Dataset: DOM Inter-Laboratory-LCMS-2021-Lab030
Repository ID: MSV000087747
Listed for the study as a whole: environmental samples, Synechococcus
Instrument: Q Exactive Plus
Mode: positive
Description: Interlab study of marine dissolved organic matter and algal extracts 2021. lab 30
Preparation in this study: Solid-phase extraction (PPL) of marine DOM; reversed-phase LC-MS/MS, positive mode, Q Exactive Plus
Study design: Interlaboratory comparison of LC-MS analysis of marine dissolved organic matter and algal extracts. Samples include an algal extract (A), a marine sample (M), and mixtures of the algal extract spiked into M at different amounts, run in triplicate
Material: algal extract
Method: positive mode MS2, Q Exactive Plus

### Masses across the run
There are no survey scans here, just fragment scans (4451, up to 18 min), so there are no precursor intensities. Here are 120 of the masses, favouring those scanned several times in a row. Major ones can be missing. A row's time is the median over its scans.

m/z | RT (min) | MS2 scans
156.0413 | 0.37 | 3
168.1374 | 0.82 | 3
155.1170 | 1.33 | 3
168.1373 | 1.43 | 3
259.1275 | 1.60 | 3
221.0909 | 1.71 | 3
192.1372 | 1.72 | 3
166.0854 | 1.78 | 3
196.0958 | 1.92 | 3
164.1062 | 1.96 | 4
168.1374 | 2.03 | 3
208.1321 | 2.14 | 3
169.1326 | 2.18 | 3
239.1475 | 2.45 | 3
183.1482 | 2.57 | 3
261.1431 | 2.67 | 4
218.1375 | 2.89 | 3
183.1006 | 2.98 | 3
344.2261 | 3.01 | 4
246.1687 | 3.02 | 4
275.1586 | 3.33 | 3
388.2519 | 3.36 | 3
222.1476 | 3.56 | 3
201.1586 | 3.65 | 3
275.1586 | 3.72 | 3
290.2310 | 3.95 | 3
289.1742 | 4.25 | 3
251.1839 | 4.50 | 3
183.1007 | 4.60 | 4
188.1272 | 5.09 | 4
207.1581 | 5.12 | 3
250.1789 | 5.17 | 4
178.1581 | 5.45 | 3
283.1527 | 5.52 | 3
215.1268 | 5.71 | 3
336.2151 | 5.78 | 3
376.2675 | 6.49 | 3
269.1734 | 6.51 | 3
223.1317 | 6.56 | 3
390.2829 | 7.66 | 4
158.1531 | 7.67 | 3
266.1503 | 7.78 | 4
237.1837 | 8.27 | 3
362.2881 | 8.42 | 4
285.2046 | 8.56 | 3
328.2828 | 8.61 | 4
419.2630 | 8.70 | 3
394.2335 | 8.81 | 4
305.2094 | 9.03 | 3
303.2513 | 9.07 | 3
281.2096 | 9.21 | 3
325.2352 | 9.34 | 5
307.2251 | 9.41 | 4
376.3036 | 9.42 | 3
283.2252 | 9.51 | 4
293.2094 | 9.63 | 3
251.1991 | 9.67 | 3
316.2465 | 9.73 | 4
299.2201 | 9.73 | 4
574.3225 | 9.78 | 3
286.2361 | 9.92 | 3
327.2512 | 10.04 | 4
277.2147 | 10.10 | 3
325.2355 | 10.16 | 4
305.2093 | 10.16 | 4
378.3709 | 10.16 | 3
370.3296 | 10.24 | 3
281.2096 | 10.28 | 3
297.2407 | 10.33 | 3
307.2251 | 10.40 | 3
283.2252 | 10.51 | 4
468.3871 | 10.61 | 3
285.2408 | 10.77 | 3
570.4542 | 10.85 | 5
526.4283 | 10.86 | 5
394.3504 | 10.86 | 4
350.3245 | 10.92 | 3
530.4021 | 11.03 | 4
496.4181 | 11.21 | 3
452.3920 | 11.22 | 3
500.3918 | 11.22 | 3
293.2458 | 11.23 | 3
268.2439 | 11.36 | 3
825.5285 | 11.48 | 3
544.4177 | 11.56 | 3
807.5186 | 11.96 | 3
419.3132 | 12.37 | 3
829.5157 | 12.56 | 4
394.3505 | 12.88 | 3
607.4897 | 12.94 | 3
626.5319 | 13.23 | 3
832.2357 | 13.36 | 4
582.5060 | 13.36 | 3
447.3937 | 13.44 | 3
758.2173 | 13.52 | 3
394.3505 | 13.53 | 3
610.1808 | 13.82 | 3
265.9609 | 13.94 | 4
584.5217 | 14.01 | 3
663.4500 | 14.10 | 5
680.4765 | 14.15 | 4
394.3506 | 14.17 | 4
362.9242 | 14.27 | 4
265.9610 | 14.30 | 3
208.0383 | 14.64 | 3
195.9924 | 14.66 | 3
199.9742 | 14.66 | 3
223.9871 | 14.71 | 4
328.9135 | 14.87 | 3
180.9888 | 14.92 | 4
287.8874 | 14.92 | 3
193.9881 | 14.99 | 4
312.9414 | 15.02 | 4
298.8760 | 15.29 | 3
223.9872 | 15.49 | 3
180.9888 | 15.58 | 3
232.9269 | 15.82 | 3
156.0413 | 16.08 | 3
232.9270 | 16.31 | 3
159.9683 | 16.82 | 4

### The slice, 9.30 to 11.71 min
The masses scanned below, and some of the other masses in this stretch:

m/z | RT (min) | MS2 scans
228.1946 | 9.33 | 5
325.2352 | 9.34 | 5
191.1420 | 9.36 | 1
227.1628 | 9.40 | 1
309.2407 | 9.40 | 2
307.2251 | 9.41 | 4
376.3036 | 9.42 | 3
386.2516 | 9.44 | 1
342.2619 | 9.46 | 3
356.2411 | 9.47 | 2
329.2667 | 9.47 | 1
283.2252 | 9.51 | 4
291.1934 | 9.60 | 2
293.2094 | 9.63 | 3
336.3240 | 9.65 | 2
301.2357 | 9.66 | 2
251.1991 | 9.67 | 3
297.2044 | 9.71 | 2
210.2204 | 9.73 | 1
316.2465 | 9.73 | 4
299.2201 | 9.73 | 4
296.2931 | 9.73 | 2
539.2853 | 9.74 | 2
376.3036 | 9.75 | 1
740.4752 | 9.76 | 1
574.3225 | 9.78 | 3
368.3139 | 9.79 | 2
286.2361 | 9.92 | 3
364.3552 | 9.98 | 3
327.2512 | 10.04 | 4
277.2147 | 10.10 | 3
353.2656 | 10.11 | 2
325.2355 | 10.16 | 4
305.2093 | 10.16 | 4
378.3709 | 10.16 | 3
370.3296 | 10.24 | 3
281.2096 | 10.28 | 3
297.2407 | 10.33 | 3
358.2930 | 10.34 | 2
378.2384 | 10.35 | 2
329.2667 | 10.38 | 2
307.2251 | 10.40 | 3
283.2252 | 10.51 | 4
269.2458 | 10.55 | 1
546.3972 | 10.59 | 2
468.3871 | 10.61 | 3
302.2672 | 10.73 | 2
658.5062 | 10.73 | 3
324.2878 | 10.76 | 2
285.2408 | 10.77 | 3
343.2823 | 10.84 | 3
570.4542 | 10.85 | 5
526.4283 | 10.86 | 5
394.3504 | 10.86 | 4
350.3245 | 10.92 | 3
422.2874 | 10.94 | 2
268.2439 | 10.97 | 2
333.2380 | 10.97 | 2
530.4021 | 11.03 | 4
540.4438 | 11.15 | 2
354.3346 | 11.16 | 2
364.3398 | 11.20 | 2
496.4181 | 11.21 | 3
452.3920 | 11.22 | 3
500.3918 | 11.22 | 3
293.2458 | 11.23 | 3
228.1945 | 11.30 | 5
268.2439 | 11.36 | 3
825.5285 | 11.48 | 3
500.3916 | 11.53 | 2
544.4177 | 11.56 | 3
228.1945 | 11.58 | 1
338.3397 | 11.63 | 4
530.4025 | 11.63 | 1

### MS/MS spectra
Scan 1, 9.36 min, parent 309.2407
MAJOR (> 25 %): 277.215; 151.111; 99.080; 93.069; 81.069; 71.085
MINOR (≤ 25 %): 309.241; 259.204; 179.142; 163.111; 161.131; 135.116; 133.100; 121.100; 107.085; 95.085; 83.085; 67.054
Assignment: The ion is C19H33O3+. Confidence 1.00. Likely class: Fatty Acyls.
Peak formulas, by exact mass: 309.241 precursor; 277.215 C18H29O2+; 259.204 C18H27O+; 179.142 C12H19O+; 163.111 C11H15O+; 161.131 C12H17+; 151.111 C10H15O+; 135.116 C10H15+; 133.100 C10H13+; 121.100 C9H13+; 107.085 C8H11+; 99.080 C6H11O+; 95.085 C7H11+; 93.069 C7H9+; 83.085 C6H11+; 81.069 C6H9+; 71.085 C5H11+; 67.054 C5H7+

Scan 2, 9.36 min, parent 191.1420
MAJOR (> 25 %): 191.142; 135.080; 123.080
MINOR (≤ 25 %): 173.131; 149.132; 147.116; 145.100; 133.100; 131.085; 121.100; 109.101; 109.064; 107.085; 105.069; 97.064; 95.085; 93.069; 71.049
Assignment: The ion is C13H19O+. Confidence 1.00.
Peak formulas, by exact mass: 191.142 precursor; 173.131 C13H17+; 149.132 C11H17+; 147.116 C11H15+; 135.080 C9H11O+; 133.100 C10H13+; 131.085 C10H11+; 123.080 C8H11O+; 121.100 C9H13+; 109.101 C8H13+; 109.064 C7H9O+; 107.085 C8H11+; 93.069 C7H9+; 71.049 C4H7O+
Ranked candidates: 0.13 4-(2,6,6-trimethylcyclohex-2-en-1-ylidene)but-3-en-2-one, CC(=O)C=C=C1C(C)=CCCC1(C)C as [M+H]+; 0.06 hydroxy-beta-ionone, CC(=O)C=CC1=C(C)CC(O)CC1(C)C as [M+H-H2O]+; 0.81 not listed

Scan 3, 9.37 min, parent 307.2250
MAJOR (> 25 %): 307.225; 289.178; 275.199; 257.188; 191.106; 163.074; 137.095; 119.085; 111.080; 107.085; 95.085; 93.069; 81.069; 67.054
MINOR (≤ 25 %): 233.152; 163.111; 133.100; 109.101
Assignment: The ion is C19H31O3+. Confidence 1.00.
Peak formulas, by exact mass: 307.225 precursor; 275.199 C18H27O2+; 257.188 C18H25O+; 233.152 C15H21O2+; 191.106 C12H15O2+; 163.111 C11H15O+; 163.074 C10H11O2+; 137.095 C9H13O+; 133.100 C10H13+; 119.085 C9H11+; 111.080 C7H11O+; 109.101 C8H13+; 107.085 C8H11+; 95.085 C7H11+; 93.069 C7H9+; 81.069 C6H9+; 67.054 C5H7+

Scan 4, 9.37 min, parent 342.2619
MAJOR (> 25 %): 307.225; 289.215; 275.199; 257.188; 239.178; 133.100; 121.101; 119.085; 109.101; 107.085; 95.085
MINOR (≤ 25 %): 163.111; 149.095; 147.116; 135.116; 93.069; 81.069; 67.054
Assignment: Ion C19H36NO4+, likely [M+NH4]+ of C19H32O4; structure open. Confidence 0.99.
Peak formulas, by exact mass: 307.225 C19H31O3+; 289.215 C19H29O2+; 275.199 C18H27O2+; 257.188 C18H25O+; 239.178 C18H23+; 163.111 C11H15O+; 149.095 C10H13O+; 147.116 C11H15+; 135.116 C10H15+; 133.100 C10H13+; 121.101 C9H13+; 119.085 C9H11+; 109.101 C8H13+; 107.085 C8H11+; 95.085 C7H11+; 93.069 C7H9+; 81.069 C6H9+; 67.054 C5H7+

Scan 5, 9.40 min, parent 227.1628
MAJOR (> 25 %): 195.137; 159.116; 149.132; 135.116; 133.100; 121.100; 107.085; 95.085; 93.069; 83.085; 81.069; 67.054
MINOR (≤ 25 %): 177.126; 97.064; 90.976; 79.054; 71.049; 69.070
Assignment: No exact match. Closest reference: Dodecanedioic acid, O=C(O)CCCCCCCCCCC(=O)O ([M+H-H2O]+ 213.1485), shifted by +14.0157 (+CH2). That gives C13H23O3+. The formula is firmer than the structure.
Peak formulas, by exact mass: 159.116 C12H15+; 149.132 C11H17+; 135.116 C10H15+; 133.100 C10H13+; 121.100 C9H13+; 107.085 C8H11+; 97.064 C6H9O+; 95.085 C7H11+; 93.069 C7H9+; 83.085 C6H11+; 81.069 C6H9+; 79.054 C6H7+; 71.049 C4H7O+; 69.070 C5H9+; 67.054 C5H7+

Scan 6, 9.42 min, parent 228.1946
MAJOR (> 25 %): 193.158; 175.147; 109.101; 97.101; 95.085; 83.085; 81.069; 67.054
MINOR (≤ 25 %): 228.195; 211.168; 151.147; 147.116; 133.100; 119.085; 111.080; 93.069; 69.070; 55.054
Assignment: The ion is C13H26NO2+. Confidence 1.00. Likely class: Fatty Acyls.
Peak formulas, by exact mass: 228.195 precursor; 211.168 C13H23O2+; 193.158 C13H21O+; 175.147 C13H19+; 151.147 C11H19+; 147.116 C11H15+; 133.100 C10H13+; 119.085 C9H11+; 111.080 C7H11O+; 109.101 C8H13+; 97.101 C7H13+; 95.085 C7H11+; 93.069 C7H9+; 83.085 C6H11+; 81.069 C6H9+; 69.070 C5H9+; 67.054 C5H7+; 55.054 C4H7+

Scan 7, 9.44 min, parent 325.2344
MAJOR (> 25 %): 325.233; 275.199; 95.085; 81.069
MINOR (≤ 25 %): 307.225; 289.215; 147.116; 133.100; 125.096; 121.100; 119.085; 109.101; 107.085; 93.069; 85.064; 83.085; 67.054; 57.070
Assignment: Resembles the [M+H-H2O]+ spectrum of FA 18:2;O3 (m/z 311.2217); the precursor differs by +CH2. Ion formula C19H33O4+. Treat the relationship as a lead only.
Peak formulas, by exact mass: 325.233 precursor; 307.225 C19H31O3+; 289.215 C19H29O2+; 275.199 C18H27O2+; 147.116 C11H15+; 133.100 C10H13+; 125.096 C8H13O+; 121.100 C9H13+; 119.085 C9H11+; 109.101 C8H13+; 107.085 C8H11+; 95.085 C7H11+; 93.069 C7H9+; 83.085 C6H11+; 81.069 C6H9+; 67.054 C5H7+

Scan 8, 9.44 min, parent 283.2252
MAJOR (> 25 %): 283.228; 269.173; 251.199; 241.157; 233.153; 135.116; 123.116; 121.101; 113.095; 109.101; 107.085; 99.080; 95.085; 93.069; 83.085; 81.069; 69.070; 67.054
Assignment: The ion is C17H31O3+. Confidence 0.99.
Peak formulas, by exact mass: 283.228 precursor; 251.199 C16H27O2+; 135.116 C10H15+; 123.116 C9H15+; 121.101 C9H13+; 113.095 C7H13O+; 109.101 C8H13+; 107.085 C8H11+; 99.080 C6H11O+; 95.085 C7H11+; 93.069 C7H9+; 83.085 C6H11+; 81.069 C6H9+; 69.070 C5H9+; 67.054 C5H7+

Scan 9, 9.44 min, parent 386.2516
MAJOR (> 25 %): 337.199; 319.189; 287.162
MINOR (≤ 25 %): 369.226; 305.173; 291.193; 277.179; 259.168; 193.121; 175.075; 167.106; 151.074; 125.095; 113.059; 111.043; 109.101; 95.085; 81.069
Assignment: Ion C20H36NO6+, likely [M+NH4]+ of C20H32O6; structure open. Confidence 0.99.
Peak formulas, by exact mass: 369.226 C20H33O6+; 337.199 C19H29O5+; 319.189 C19H27O4+; 305.173 C18H25O4+; 291.193 C18H27O3+; 287.162 C18H23O3+; 277.179 C17H25O3+; 259.168 C17H23O2+; 193.121 C12H17O2+; 175.075 C11H11O2+; 167.106 C10H15O2+; 151.074 C9H11O2+; 125.095 C8H13O+; 113.059 C6H9O2+; 111.043 C6H7O2+; 109.101 C8H13+; 95.085 C7H11+; 81.069 C6H9+

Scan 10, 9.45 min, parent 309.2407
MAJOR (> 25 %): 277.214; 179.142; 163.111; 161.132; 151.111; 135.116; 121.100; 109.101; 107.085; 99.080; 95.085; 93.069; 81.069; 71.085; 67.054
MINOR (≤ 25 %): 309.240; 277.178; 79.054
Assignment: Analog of FA 18:3;O; mass difference +14.0157, +CH2. Ion C19H33O3+, neutral C19H32O3. Most simply one more CH2 (methylated form or homolog), position undetermined. The link is tentative.
Peak formulas, by exact mass: 309.240 precursor; 277.214 C18H29O2+; 179.142 C12H19O+; 163.111 C11H15O+; 161.132 C12H17+; 151.111 C10H15O+; 135.116 C10H15+; 121.100 C9H13+; 109.101 C8H13+; 107.085 C8H11+; 99.080 C6H11O+; 95.085 C7H11+; 93.069 C7H9+; 81.069 C6H9+; 79.054 C6H7+; 71.085 C5H11+; 67.054 C5H7+

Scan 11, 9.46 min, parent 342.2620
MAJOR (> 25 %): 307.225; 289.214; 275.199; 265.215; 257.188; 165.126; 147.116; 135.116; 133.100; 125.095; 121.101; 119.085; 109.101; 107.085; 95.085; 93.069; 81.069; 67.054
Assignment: Ion C19H36NO4+, likely [M+NH4]+ of C19H32O4; structure open. Confidence 0.97.
Peak formulas, by exact mass: 307.225 C19H31O3+; 289.214 C19H29O2+; 275.199 C18H27O2+; 265.215 C17H29O2+; 257.188 C18H25O+; 165.126 C11H17O+; 147.116 C11H15+; 135.116 C10H15+; 133.100 C10H13+; 125.095 C8H13O+; 121.101 C9H13+; 119.085 C9H11+; 109.101 C8H13+; 107.085 C8H11+; 95.085 C7H11+; 93.069 C7H9+; 81.069 C6H9+; 67.054 C5H7+

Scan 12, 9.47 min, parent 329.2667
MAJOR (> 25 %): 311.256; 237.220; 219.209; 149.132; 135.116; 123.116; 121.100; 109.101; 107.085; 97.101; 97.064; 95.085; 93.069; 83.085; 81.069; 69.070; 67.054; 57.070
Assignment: The ion is C19H37O4+. Confidence 1.00.
Peak formulas, by exact mass: 311.256 C19H35O3+; 237.220 C16H29O+; 219.209 C16H27+; 149.132 C11H17+; 135.116 C10H15+; 123.116 C9H15+; 121.100 C9H13+; 109.101 C8H13+; 107.085 C8H11+; 97.101 C7H13+; 97.064 C6H9O+; 95.085 C7H11+; 93.069 C7H9+; 83.085 C6H11+; 81.069 C6H9+; 69.070 C5H9+; 67.054 C5H7+; 57.070 C4H9+

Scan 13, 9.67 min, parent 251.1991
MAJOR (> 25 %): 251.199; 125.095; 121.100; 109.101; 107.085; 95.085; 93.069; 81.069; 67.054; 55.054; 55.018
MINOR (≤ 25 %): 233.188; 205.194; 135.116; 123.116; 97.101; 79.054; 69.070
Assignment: The ion is C16H27O2+. Confidence 1.00.
Peak formulas, by exact mass: 251.199 precursor; 233.188 C16H25O+; 205.194 C15H25+; 135.116 C10H15+; 125.095 C8H13O+; 123.116 C9H15+; 121.100 C9H13+; 109.101 C8H13+; 107.085 C8H11+; 97.101 C7H13+; 95.085 C7H11+; 93.069 C7H9+; 81.069 C6H9+; 79.054 C6H7+; 69.070 C5H9+; 67.054 C5H7+; 55.054 C4H7+; 55.018 C3H3O+

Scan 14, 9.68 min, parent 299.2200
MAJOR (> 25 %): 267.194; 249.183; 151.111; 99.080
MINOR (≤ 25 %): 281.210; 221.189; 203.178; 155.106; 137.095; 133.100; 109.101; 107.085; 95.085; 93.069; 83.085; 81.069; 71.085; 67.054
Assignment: Ion C17H31O4+, likely [M+H]+ of C17H30O4; structure open. Confidence 0.98.
Peak formulas, by exact mass: 281.210 C17H29O3+; 267.194 C16H27O3+; 249.183 C16H25O2+; 221.189 C15H25O+; 203.178 C15H23+; 155.106 C9H15O2+; 151.111 C10H15O+; 137.095 C9H13O+; 133.100 C10H13+; 109.101 C8H13+; 107.085 C8H11+; 99.080 C6H11O+; 95.085 C7H11+; 93.069 C7H9+; 83.085 C6H11+; 81.069 C6H9+; 71.085 C5H11+; 67.054 C5H7+

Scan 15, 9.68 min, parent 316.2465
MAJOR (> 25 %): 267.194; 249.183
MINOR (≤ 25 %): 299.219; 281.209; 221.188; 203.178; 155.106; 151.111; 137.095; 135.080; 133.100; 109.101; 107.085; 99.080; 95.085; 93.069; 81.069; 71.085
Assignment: Elutes with scan 14, and together they fit one molecule, C17H30O4, as [M+H]+ there and [M+NH4]+ here. The ion is then C17H34NO4+.
Peak formulas, by exact mass: 281.209 C17H29O3+; 267.194 C16H27O3+; 249.183 C16H25O2+; 221.188 C15H25O+; 203.178 C15H23+; 155.106 C9H15O2+; 151.111 C10H15O+; 137.095 C9H13O+; 99.080 C6H11O+; 95.085 C7H11+; 71.085 C5H11+

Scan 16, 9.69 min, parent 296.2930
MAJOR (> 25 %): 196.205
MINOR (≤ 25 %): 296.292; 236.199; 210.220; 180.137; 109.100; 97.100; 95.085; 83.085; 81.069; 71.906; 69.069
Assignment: Ion C19H38NO+, likely [M+H]+ of C19H37NO; structure open. Confidence 0.83.
Peak formulas, by exact mass: 296.292 precursor; 210.220 C14H28N+; 196.205 C13H26N+

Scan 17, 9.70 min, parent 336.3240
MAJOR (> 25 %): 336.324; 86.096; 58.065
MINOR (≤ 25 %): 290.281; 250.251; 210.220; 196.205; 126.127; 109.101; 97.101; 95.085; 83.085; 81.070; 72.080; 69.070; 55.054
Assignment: Tentative composition C22H42NO+. Confidence 0.89.
Peak formulas, by exact mass: 336.324 precursor; 250.251 C17H32N+; 210.220 C14H28N+; 196.205 C13H26N+; 126.127 C8H16N+; 86.096 C5H12N+; 72.080 C4H10N+; 69.070 C5H9+; 58.065 C3H8N+

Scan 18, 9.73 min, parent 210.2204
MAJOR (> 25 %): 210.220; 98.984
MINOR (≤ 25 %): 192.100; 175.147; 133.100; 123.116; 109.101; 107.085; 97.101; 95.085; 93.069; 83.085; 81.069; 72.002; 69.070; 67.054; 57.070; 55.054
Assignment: Tentative composition C14H28N+. Confidence 0.65.
Peak formulas, by exact mass: 210.220 precursor; 109.101 C8H13+; 97.101 C7H13+; 95.085 C7H11+; 83.085 C6H11+; 81.069 C6H9+; 69.070 C5H9+; 67.054 C5H7+; 57.070 C4H9+; 55.054 C4H7+

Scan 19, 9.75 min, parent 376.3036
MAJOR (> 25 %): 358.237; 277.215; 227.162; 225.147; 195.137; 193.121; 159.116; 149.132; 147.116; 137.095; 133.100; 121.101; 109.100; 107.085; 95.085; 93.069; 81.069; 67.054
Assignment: Tentative composition C20H42NO5+. Another ion of the same compound would help confirm this. Confidence 0.69.
Peak formulas, by exact mass: 277.215 C18H29O2+; 195.137 C12H19O2+; 193.121 C12H17O2+; 159.116 C12H15+; 149.132 C11H17+; 147.116 C11H15+; 137.095 C9H13O+; 133.100 C10H13+; 121.101 C9H13+; 109.100 C8H13+; 107.085 C8H11+; 95.085 C7H11+; 93.069 C7H9+; 81.069 C6H9+; 67.054 C5H7+

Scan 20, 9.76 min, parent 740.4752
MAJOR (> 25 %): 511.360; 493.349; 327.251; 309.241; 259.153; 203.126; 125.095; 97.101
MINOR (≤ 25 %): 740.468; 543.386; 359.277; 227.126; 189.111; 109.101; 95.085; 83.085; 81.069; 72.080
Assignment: Formula candidates: C40H72NO7P2+ 0.32. Small ions: 125.095 C8H13O+, 109.101 C8H13+, 97.101 C7H13+, 95.085 C7H11+, 83.085 C6H11+, 81.069 C6H9+, 72.080 C4H10N+.

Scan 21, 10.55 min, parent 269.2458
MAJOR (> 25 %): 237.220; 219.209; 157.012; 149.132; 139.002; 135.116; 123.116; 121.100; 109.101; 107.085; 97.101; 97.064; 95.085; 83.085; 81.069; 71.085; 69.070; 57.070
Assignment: The ion is C17H33O2+. Confidence 1.00. Likely class: Fatty Acyls.
Peak formulas, by exact mass: 237.220 C16H29O+; 219.209 C16H27+; 135.116 C10H15+; 123.116 C9H15+; 121.100 C9H13+; 109.101 C8H13+; 107.085 C8H11+; 97.101 C7H13+; 97.064 C6H9O+; 95.085 C7H11+; 83.085 C6H11+; 81.069 C6H9+; 71.085 C5H11+; 69.070 C5H9+; 57.070 C4H9+

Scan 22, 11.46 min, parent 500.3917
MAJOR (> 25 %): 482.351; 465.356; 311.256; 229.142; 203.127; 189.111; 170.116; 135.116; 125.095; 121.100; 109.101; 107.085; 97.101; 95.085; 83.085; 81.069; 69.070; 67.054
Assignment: The ion is C28H54NO6+. Confidence 0.97. Likely class: Glycerolipids.
Peak formulas, by exact mass: 465.356 C28H49O5+; 311.256 C19H35O3+; 229.142 C12H21O4+; 203.127 C10H19O4+; 189.111 C9H17O4+; 170.116 C9H16NO2+; 135.116 C10H15+; 125.095 C8H13O+; 121.100 C9H13+; 109.101 C8H13+; 107.085 C8H11+; 97.101 C7H13+; 95.085 C7H11+; 83.085 C6H11+; 81.069 C6H9+; 69.070 C5H9+; 67.054 C5H7+

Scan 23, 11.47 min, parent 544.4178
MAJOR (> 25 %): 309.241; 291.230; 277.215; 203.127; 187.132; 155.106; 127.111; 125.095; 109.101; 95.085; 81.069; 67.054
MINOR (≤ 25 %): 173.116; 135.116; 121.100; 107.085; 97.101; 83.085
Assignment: Tentative composition C30H58NO7+. Confidence 0.72.
Peak formulas, by exact mass: 309.241 C19H33O3+; 291.230 C19H31O2+; 277.215 C18H29O2+; 203.127 C10H19O4+; 187.132 C10H19O3+; 173.116 C9H17O3+; 155.106 C9H15O2+; 135.116 C10H15+; 127.111 C8H15O+; 125.095 C8H13O+; 121.100 C9H13+; 109.101 C8H13+; 107.085 C8H11+; 97.101 C7H13+; 95.085 C7H11+; 83.085 C6H11+; 81.069 C6H9+; 67.054 C5H7+

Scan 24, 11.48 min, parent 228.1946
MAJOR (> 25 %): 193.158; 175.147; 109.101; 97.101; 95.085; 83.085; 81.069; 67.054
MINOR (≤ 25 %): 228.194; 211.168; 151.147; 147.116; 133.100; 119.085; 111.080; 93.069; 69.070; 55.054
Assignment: The ion is C13H26NO2+. Confidence 1.00. Likely class: Fatty Acyls.
Peak formulas, by exact mass: 228.194 precursor; 211.168 C13H23O2+; 193.158 C13H21O+; 175.147 C13H19+; 151.147 C11H19+; 147.116 C11H15+; 133.100 C10H13+; 119.085 C9H11+; 111.080 C7H11O+; 109.101 C8H13+; 97.101 C7H13+; 95.085 C7H11+; 93.069 C7H9+; 83.085 C6H11+; 81.069 C6H9+; 69.070 C5H9+; 67.054 C5H7+; 55.054 C4H7+

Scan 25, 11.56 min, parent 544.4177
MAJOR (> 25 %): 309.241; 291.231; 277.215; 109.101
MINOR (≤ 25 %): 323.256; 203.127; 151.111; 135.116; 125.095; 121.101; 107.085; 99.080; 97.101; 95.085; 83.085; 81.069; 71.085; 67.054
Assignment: Tentative composition C30H58NO7+. Confidence 0.72.
Peak formulas, by exact mass: 323.256 C20H35O3+; 309.241 C19H33O3+; 291.231 C19H31O2+; 277.215 C18H29O2+; 203.127 C10H19O4+; 151.111 C10H15O+; 135.116 C10H15+; 125.095 C8H13O+; 121.101 C9H13+; 109.101 C8H13+; 107.085 C8H11+; 99.080 C6H11O+; 97.101 C7H13+; 95.085 C7H11+; 83.085 C6H11+; 81.069 C6H9+; 71.085 C5H11+; 67.054 C5H7+

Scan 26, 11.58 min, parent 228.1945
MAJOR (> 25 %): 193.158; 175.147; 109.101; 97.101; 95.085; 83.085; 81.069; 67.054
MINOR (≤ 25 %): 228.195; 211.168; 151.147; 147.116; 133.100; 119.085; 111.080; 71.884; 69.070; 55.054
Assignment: The ion is C13H26NO2+. Confidence 1.00.
Peak formulas, by exact mass: 228.195 precursor; 211.168 C13H23O2+; 193.158 C13H21O+; 175.147 C13H19+; 151.147 C11H19+; 147.116 C11H15+; 133.100 C10H13+; 119.085 C9H11+; 111.080 C7H11O+; 109.101 C8H13+; 97.101 C7H13+; 95.085 C7H11+; 83.085 C6H11+; 81.069 C6H9+; 69.070 C5H9+; 67.054 C5H7+; 55.054 C4H7+

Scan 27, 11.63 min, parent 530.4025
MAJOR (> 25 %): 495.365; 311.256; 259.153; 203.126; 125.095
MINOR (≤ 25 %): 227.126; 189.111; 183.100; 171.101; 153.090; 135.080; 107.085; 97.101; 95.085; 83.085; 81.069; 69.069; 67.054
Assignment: Ion C29H56NO7+, likely [M+NH4]+ of C29H52O7; structure open. Confidence 1.00. Likely class: Glycerolipids.
Peak formulas, by exact mass: 495.365 C29H51O6+; 311.256 C19H35O3+; 259.153 C13H23O5+; 227.126 C12H19O4+; 203.126 C10H19O4+; 189.111 C9H17O4+; 183.100 C10H15O3+; 171.101 C9H15O3+; 153.090 C9H13O2+; 135.080 C9H11O+; 125.095 C8H13O+; 107.085 C8H11+; 97.101 C7H13+; 95.085 C7H11+; 83.085 C6H11+; 81.069 C6H9+; 69.069 C5H9+; 67.054 C5H7+

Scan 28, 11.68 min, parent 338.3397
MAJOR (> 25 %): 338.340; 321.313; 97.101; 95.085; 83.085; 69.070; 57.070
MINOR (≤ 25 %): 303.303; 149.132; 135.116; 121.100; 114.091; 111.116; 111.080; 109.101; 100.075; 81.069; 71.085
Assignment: [M+H]+ of FA 22:1 amide, C22H43NO; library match, given at the level the spectrum supports. (fatty acid amide).
Peak formulas, by exact mass: 338.340 precursor; 321.313 C22H41O+; 303.303 C22H39+; 149.132 C11H17+; 135.116 C10H15+; 121.100 C9H13+; 114.091 C6H12NO+; 111.116 C8H15+; 111.080 C7H11O+; 109.101 C8H13+; 100.075 C5H10NO+; 97.101 C7H13+; 95.085 C7H11+; 83.085 C6H11+; 81.069 C6H9+; 71.085 C5H11+; 69.070 C5H9+; 57.070 C4H9+

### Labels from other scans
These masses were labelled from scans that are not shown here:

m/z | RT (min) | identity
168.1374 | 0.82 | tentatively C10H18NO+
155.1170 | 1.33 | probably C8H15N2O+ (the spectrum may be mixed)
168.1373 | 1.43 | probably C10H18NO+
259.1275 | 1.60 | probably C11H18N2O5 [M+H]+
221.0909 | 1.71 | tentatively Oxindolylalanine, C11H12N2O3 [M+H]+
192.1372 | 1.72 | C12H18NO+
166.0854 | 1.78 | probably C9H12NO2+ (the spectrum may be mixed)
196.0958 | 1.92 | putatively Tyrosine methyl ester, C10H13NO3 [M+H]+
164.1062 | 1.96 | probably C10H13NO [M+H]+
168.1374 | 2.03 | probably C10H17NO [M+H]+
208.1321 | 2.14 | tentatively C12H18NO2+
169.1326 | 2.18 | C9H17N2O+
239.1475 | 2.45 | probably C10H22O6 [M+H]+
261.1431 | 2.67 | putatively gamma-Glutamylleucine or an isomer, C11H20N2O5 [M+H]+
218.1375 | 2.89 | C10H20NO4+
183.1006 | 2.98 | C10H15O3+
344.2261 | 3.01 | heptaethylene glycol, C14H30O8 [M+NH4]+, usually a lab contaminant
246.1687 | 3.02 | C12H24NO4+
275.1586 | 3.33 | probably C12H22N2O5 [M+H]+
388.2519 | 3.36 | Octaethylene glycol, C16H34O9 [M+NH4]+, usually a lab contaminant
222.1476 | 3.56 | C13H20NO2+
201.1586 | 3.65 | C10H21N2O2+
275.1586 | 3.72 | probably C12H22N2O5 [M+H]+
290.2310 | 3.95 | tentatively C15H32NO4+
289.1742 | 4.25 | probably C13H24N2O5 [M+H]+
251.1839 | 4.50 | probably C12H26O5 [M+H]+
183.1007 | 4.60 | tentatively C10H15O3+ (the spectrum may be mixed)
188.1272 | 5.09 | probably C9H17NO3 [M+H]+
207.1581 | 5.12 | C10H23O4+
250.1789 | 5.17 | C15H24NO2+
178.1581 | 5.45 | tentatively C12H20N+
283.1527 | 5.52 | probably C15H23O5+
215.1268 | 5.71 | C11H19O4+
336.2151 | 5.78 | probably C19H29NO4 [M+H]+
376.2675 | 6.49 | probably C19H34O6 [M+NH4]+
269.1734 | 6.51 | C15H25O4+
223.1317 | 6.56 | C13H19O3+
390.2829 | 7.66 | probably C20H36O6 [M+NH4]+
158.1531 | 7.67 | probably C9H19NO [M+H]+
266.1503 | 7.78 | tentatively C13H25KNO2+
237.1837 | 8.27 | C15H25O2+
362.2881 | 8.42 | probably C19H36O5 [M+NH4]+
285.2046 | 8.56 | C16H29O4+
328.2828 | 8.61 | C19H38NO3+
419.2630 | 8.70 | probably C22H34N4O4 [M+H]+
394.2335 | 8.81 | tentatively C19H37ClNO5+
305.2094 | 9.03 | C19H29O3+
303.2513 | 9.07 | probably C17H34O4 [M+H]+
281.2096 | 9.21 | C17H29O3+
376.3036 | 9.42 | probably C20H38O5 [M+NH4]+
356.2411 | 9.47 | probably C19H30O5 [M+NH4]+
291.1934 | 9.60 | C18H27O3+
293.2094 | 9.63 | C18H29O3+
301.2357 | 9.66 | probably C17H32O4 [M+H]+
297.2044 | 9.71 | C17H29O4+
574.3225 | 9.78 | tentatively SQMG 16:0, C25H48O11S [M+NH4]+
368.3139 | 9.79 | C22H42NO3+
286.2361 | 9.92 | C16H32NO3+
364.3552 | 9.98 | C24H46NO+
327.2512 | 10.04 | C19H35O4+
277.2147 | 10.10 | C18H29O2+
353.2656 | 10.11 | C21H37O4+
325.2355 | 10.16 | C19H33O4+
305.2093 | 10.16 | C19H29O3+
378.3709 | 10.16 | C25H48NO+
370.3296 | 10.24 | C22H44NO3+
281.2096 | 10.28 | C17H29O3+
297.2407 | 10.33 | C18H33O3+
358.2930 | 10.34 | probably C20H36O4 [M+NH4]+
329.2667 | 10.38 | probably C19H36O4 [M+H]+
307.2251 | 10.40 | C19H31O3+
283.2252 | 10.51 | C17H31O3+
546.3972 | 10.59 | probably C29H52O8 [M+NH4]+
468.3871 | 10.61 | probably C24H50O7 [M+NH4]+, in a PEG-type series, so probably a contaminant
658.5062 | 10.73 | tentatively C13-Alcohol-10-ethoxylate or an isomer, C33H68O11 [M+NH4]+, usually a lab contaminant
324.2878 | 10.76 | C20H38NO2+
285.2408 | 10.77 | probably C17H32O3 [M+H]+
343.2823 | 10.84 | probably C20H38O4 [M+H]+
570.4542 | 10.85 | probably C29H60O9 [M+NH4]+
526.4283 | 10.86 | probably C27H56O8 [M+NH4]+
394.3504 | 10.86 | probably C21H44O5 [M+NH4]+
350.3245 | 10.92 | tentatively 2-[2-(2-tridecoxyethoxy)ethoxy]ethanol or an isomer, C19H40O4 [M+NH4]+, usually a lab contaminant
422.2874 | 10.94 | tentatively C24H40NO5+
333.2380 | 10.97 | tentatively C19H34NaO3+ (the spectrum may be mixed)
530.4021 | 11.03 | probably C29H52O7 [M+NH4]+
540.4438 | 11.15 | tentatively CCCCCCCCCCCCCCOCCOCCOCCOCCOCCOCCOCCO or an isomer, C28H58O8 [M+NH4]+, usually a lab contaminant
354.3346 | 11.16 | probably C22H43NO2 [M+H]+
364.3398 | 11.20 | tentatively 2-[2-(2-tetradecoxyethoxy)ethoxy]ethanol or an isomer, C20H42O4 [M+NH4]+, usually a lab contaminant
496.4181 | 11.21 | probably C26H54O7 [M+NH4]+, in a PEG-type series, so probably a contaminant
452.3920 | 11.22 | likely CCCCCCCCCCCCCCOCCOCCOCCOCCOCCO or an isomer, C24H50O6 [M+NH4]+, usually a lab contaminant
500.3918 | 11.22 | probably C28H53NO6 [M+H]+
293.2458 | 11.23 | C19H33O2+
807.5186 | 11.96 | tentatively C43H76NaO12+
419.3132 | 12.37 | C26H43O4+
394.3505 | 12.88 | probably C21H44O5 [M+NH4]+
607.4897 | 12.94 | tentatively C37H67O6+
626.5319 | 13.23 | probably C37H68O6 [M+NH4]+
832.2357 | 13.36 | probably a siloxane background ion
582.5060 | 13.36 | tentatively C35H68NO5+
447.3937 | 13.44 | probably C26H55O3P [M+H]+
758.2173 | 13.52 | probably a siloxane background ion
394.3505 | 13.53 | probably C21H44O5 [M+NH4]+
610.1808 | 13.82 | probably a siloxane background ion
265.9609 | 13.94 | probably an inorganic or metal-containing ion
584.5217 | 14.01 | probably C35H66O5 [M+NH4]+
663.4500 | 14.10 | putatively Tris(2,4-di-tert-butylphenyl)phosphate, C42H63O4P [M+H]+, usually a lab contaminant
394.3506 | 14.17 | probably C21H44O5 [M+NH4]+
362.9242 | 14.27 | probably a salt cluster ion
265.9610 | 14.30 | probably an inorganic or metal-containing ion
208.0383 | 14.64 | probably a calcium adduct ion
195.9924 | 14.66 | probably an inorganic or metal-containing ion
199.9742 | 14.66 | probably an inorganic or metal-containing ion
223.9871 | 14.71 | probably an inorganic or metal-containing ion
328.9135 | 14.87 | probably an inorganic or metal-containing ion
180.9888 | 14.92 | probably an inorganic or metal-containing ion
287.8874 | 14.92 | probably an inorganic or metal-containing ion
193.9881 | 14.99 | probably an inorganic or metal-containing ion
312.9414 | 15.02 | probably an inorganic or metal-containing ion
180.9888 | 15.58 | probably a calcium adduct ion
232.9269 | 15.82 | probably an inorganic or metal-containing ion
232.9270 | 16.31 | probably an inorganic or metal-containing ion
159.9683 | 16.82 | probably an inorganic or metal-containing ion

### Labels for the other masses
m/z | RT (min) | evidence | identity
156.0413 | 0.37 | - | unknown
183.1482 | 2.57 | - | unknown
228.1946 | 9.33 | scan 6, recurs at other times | C13H26NO2+ (perhaps background, or a peak's tail)
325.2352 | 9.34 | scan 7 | C19H33O4+
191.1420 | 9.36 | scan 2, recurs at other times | C13H19O+ (perhaps background, or a peak's tail)
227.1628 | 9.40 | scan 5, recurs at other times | C13H23O3+ (perhaps background, or a peak's tail)
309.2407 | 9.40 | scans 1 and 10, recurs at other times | C19H33O3+ (perhaps background, or a peak's tail)
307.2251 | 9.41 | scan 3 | C19H31O3+
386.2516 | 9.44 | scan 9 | probably C20H32O6 [M+NH4]+
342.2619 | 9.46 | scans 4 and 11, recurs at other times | probably C19H32O4 [M+NH4]+ (perhaps background, or a peak's tail)
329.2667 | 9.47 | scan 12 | C19H37O4+
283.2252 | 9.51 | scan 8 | C17H31O3+
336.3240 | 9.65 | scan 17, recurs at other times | tentatively C22H42NO+ (perhaps background, or a peak's tail)
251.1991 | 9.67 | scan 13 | C16H27O2+
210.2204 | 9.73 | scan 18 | tentatively C14H28N+
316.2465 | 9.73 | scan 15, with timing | probably [M+NH4]+ of the molecule that gives 299.2201 (C17H30O4)
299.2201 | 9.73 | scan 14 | probably C17H30O4 [M+H]+
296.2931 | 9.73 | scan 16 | probably C19H37NO [M+H]+
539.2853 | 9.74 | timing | probably [M+H-H2O]+ of the molecule that gives 574.3225 (tentatively SQMG 16:0)
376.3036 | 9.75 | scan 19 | tentatively C20H42NO5+
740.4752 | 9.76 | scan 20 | unknown
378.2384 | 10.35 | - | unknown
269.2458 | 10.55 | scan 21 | C17H33O2+
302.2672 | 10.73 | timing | probably [M+NH4]+ of the molecule that gives 285.2408 (C17H32O3)
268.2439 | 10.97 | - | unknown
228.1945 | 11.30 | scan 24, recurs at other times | C13H26NO2+ (perhaps background, or a peak's tail)
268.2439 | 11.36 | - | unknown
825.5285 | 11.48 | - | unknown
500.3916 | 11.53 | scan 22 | C28H54NO6+
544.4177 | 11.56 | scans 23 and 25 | tentatively C30H58NO7+
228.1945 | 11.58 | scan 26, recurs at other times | C13H26NO2+ (perhaps background, or a peak's tail)
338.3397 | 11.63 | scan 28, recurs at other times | putatively FA 22:1 amide, C22H43NO [M+H]+, usually a lab contaminant (perhaps background, or a peak's tail)
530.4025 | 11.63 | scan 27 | probably C29H52O7 [M+NH4]+
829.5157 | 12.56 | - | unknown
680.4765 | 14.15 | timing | probably [M+NH4]+ of the molecule that gives 663.4500 (putatively Tris(2,4-di-tert-butylphenyl)phosphate), usually a lab contaminant
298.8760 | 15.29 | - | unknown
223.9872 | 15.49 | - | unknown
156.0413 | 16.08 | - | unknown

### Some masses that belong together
- At 9.73 min, 2 masses probably come from one molecule, C17H30O4: 299.2201 [M+H]+ and 316.2465 [M+NH4]+.
- At 9.78 min, 2 masses probably come from one molecule, tentatively SQMG 16:0 (C25H48O11S): 574.3225 [M+NH4]+ and 539.2853 [M+H-H2O]+.
- At 10.77 min, 2 masses probably come from one molecule, C17H32O3: 285.2408 [M+H]+ and 302.2672 [M+NH4]+.
- At 14.10 min, 2 masses probably come from one molecule, putatively Tris(2,4-di-tert-butylphenyl)phosphate (C42H63O4P), usually a lab contaminant: 663.4500 [M+H]+ and 680.4765 [M+NH4]+.